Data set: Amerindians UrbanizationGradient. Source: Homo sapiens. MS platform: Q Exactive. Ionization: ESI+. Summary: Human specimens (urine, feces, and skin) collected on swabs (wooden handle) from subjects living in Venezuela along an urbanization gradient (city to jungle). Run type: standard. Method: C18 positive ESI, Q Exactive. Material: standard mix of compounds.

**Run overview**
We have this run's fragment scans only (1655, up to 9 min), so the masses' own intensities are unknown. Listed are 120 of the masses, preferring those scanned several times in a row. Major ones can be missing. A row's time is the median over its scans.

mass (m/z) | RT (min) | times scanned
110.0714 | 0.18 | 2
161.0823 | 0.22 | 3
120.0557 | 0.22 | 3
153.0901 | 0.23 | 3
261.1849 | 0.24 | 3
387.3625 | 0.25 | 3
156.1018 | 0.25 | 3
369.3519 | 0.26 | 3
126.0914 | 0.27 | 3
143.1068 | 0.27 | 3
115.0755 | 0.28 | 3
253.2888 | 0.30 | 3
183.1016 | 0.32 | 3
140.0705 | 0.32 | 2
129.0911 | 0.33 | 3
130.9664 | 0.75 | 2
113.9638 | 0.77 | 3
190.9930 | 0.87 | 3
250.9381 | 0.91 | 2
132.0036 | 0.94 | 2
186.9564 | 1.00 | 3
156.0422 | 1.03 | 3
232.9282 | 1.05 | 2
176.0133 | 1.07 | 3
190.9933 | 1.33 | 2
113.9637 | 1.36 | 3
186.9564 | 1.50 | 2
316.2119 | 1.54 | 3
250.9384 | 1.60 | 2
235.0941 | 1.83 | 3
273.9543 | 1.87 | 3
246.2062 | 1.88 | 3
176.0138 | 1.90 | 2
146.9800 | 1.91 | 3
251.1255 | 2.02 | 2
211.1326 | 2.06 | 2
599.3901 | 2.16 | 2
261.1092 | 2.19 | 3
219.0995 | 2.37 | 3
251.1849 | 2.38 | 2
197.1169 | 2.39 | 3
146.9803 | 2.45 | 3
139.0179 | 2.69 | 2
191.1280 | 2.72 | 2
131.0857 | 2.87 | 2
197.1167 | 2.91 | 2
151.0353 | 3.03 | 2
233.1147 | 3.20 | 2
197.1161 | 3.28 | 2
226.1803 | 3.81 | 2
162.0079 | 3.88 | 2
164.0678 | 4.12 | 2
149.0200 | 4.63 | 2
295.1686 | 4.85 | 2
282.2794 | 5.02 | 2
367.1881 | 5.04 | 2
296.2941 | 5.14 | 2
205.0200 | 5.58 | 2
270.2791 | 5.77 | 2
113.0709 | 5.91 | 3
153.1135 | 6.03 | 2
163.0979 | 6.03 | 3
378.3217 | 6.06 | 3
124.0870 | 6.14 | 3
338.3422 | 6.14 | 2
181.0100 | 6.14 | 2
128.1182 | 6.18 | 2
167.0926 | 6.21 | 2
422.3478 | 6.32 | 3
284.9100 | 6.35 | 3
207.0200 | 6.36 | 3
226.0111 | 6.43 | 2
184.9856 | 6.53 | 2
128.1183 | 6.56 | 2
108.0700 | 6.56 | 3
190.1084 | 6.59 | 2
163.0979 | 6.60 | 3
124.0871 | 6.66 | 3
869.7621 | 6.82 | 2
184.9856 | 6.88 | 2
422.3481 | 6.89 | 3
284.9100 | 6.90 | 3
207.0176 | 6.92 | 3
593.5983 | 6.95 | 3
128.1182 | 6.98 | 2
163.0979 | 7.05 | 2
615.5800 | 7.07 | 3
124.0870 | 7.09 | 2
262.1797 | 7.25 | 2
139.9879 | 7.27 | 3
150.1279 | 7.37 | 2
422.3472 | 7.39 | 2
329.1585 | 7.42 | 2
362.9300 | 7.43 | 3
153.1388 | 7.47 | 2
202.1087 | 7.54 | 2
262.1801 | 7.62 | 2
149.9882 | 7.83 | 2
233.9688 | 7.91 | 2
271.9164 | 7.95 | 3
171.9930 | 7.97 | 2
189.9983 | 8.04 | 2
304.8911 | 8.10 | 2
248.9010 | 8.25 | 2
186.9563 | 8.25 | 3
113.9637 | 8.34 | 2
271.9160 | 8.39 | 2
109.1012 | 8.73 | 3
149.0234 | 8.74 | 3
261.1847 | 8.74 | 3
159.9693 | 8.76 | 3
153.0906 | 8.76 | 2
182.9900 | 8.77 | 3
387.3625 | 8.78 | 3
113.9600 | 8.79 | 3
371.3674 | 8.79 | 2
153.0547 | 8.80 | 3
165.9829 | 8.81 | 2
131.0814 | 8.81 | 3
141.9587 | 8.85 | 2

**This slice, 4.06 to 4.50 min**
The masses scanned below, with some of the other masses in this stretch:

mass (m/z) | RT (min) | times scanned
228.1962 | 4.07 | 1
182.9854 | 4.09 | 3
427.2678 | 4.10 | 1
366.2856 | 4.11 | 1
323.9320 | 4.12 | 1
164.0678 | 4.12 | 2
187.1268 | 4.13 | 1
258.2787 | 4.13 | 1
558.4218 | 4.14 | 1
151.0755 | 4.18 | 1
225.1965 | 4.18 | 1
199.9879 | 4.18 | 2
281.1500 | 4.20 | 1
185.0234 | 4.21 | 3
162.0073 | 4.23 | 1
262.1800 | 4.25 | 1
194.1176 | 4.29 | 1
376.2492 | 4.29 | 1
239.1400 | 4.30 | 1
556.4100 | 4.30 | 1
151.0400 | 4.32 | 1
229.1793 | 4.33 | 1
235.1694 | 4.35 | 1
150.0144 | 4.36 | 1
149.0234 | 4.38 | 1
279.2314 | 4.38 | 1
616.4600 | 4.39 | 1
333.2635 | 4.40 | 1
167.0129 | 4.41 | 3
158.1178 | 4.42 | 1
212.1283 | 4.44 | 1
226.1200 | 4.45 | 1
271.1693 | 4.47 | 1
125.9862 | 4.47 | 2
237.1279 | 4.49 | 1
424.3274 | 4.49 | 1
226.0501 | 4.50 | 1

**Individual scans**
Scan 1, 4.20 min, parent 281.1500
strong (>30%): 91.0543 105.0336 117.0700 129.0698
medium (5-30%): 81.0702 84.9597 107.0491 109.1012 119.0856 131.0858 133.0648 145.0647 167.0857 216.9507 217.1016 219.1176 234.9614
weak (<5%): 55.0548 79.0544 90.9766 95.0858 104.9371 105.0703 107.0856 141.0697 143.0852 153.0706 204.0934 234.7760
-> Ion formula probably C14H21N2O4+. The call may need more than this one scan.
Assigned peaks: 81.0702 = C6H9+; 91.0543 = C7H7+; 105.0336 = C7H5O+; 105.0703 = C8H9+; 107.0491 = C7H7O+; 109.1012 = C8H13+; 117.0700 = C9H9+; 119.0856 = C9H11+; 129.0698 = C10H9+; 131.0858 = C10H11+; 133.0648 = C9H9O+; 141.0697 = C11H9+; 145.0647 = C10H9O+; 167.0857 = C13H11+

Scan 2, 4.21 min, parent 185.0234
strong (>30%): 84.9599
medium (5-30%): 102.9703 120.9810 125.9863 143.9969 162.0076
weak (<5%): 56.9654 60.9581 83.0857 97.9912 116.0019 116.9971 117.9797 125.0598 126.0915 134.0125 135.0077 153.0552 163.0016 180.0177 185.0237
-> Probably not a sample metabolite as such: calcium adduct ion, CaC5H9N2O3+.

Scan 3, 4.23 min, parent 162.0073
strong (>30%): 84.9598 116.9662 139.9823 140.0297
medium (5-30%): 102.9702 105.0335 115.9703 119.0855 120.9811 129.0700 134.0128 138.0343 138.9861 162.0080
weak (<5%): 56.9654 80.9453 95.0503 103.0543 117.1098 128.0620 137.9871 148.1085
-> Likely inorganic or metal-containing ion.

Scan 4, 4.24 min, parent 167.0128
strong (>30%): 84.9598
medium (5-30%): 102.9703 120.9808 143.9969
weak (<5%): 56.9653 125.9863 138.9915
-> Likely inorganic or metal-containing ion.

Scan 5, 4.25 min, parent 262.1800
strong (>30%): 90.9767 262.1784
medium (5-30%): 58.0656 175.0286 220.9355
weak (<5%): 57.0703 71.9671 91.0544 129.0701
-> Ion formula probably C16H24NO2+. Another ion of the same compound would help confirm this. Much of the strong signal is not assigned to this ion.

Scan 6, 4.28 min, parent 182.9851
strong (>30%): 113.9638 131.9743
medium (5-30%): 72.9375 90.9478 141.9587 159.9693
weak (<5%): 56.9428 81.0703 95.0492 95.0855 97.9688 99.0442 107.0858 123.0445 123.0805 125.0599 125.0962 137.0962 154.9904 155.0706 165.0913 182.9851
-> Likely inorganic or metal-containing ion.

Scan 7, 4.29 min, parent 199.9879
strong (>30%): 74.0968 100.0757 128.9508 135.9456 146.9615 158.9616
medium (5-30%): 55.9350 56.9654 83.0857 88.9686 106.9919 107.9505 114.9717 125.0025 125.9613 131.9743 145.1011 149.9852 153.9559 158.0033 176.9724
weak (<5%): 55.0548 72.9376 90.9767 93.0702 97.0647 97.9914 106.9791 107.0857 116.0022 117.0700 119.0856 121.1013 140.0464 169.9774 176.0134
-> Likely inorganic or metal-containing ion.

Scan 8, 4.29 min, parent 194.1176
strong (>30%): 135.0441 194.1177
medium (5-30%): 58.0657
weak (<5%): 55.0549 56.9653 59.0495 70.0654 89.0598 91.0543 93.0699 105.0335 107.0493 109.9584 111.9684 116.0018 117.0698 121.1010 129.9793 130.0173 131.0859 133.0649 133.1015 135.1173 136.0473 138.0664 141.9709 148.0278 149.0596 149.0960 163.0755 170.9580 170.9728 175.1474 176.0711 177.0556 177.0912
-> [M]+ of C11H16NO2; best candidate, uncertain: (4-carboxyphenyl)methyl-trimethylazanium, C[N+](C)(C)Cc1ccc(C(=O)O)cc1.
Assigned peaks: 58.0657 = C3H8N+; 107.0493 = C7H7O+ (C4H9NO lost); 133.0649 = C9H9O+ (C2H7NO lost); 135.0441 = C8H7O2+ (C3H9N lost); 194.1177 = C11H16NO2+ (precursor)
Candidates for C11H16NO2 [M]+, with the chance of each: (4-carboxyphenyl)methyl-trimethylazanium, C[N+](C)(C)Cc1ccc(C(=O)O)cc1 55%; (3-carboxyphenyl)methyl-trimethylazanium, C[N+](C)(C)Cc1cccc(C(=O)O)c1 6%; something else 39%

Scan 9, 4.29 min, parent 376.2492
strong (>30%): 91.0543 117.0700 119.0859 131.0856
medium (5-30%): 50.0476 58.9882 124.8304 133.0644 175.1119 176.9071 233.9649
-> Formula candidates: C22H34NO4+, score 0.73. Under C22H34NO4+: fragments: 175.1119 C12H15O+, 133.0644 C9H9O+, 131.0856 C10H11+, 119.0859 C9H11+, 117.0700 C9H9+, 91.0543 C7H7+. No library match.

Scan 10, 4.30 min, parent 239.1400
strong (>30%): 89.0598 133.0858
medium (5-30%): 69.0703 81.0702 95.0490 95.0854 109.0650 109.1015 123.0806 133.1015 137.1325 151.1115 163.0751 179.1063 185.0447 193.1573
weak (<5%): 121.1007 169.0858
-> Fragments with one fitting formula: 137.1325 C10H17+, 133.1015 C10H13+, 123.0806 C8H11O+, 109.1015 C8H13+, 109.0650 C7H9O+, 95.0854 C7H11+, 95.0490 C6H7O+, 89.0598 C4H9O2+, 81.0702 C6H9+, 69.0703 C5H9+. Commonly read as 89.0598 (polyethylene glycol unit), though other structures fit. Formula candidates: C12H19N2O3+, score 0.43. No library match.

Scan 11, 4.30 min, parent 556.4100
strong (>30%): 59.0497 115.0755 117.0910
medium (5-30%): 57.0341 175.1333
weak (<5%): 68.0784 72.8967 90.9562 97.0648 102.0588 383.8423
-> Fragments with one fitting formula: 117.0910 C6H13O2+, 115.0755 C6H11O2+, 59.0497 C3H7O+, 57.0341 C3H5O+. Formula candidates: C33H54N3O4+, score 0.10. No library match.

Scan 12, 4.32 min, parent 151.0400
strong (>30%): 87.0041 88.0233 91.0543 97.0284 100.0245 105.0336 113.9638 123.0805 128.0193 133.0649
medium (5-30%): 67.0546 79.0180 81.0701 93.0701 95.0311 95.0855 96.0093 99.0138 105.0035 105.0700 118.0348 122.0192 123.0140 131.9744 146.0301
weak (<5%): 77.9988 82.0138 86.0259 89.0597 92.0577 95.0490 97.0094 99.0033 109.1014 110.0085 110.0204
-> Neutral losses: CH2O2 to 105.0336. Fragments with one fitting formula: 97.0284 C5H5O2+, 91.0543 C7H7+, 79.0180 C5H3O+. Commonly read as 91.0543 (benzyl or tropylium), though other structures fit. No formula scored well. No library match.

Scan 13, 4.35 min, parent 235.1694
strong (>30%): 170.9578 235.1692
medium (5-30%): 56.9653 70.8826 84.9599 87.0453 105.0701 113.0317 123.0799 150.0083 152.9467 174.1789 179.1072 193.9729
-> Ion formula probably C15H23O2+.

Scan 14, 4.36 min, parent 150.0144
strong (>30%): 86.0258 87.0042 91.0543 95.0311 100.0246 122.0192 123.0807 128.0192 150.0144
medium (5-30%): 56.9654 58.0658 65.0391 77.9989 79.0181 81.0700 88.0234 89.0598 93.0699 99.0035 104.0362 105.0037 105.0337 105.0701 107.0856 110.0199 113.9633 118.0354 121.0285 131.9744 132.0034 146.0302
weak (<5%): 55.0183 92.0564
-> Neutral losses: CO to 122.0192. Fragments with one fitting formula: 79.0181 C5H3O+. No formula scored well. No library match.

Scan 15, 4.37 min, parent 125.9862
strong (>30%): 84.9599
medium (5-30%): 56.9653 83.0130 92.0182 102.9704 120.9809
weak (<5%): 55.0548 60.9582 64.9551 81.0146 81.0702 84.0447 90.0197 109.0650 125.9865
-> Probably not a sample metabolite as such: calcium adduct ion, CaC3H4NO2+.

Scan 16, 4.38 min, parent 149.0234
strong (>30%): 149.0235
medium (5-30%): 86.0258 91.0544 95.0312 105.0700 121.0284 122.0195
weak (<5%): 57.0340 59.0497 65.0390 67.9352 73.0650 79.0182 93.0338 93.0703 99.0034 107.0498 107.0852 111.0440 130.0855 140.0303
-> Ion formula C8H5O3+; adduct and structure open. A better scan would help confirm this.

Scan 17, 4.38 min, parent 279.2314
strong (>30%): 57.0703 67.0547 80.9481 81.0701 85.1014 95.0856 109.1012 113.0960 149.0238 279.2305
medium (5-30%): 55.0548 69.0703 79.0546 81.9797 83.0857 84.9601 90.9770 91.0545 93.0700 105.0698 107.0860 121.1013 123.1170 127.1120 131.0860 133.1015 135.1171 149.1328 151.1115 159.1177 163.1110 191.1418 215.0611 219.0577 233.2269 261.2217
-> Fragments with one fitting formula: 149.1328 C11H17+, 135.1171 C10H15+, 133.1015 C10H13+, 127.1120 C8H15O+, 123.1170 C9H15+, 121.1013 C9H13+, 113.0960 C7H13O+, 109.1012 C8H13+, 107.0860 C8H11+, 105.0698 C8H9+, 95.0856 C7H11+, 93.0700 C7H9+, 91.0545 C7H7+, 85.1014 C6H13+, 83.0857 C6H11+, 81.0701 C6H9+, 79.0546 C6H7+, 69.0703 C5H9+, 67.0547 C5H7+, 57.0703 C4H9+, 55.0548 C4H7+. Commonly read as 91.0545 (benzyl or tropylium), though other structures fit. No formula scored well. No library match.

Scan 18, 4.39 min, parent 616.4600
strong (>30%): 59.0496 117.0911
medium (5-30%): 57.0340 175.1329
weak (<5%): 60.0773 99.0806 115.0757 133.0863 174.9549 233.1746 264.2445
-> Likely PPG (10), CC(O)COC(C)COC(C)COC(C)COC(C)COC(C)COC(C)COC(C)COC(C)COC(C)CO (C30H62O11, [M+NH4]+).
Assigned peaks: 57.0340 = C3H5O+; 59.0496 = C3H7O+; 117.0911 = C6H13O2+; 175.1329 = C9H19O3+
Candidates for C30H62O11 [M+NH4]+, with the chance of each: PPG (10), CC(O)COC(C)COC(C)COC(C)COC(C)COC(C)COC(C)COC(C)COC(C)COC(C)CO 81%; CC(O)COC(C)COC(C)COC(C)COC(C)COCC(C)OCC(C)OCC(C)OCC(C)OCC(C)O 6%; something else 13%

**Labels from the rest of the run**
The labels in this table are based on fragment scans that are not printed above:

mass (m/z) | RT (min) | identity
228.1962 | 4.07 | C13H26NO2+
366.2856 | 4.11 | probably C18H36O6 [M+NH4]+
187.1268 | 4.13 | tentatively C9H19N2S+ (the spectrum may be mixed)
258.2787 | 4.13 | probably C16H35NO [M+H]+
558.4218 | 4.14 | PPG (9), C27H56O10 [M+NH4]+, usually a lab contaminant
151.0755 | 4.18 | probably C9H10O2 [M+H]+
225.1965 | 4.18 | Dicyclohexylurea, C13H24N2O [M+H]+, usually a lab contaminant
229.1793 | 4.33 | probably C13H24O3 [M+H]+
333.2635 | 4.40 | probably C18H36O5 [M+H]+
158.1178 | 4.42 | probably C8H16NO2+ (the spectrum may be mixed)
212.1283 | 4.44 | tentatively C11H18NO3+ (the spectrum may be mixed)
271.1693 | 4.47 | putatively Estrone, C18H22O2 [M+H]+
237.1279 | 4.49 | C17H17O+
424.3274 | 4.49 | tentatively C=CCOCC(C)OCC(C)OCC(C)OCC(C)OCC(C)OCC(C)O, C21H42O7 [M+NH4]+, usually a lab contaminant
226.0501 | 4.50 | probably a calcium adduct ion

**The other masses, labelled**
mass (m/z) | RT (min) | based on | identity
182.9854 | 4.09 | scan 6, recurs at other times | probably an inorganic or metal-containing ion (perhaps background, or a peak's tail)
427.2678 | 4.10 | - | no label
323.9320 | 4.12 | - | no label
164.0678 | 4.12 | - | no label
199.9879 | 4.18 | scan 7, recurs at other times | probably an inorganic or metal-containing ion (perhaps background, or a peak's tail)
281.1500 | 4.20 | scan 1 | tentatively C14H21N2O4+
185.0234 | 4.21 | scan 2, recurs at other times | probably a calcium adduct ion (perhaps background, or a peak's tail)
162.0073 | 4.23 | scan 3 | probably an inorganic or metal-containing ion
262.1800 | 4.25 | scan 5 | tentatively C16H24NO2+ (the spectrum may be mixed)
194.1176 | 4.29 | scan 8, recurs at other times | tentatively (4-carboxyphenyl)methyl-trimethylazanium, C11H16NO2 [M]+, usually a lab contaminant (perhaps background, or a peak's tail)
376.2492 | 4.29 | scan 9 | no label
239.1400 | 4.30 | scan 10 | no label
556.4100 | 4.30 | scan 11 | no label
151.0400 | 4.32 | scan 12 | no label
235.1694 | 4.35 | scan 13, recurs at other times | tentatively C15H23O2+ (perhaps background, or a peak's tail)
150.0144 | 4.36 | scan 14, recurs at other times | no label (perhaps background, or a peak's tail)
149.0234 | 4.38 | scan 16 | probably C8H5O3+
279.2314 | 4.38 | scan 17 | no label
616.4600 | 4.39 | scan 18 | likely PPG (10), C30H62O11 [M+NH4]+, usually a lab contaminant
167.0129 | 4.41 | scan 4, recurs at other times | probably an inorganic or metal-containing ion (perhaps background, or a peak's tail)
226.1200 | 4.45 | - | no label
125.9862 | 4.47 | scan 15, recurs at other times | probably a calcium adduct ion (perhaps background, or a peak's tail)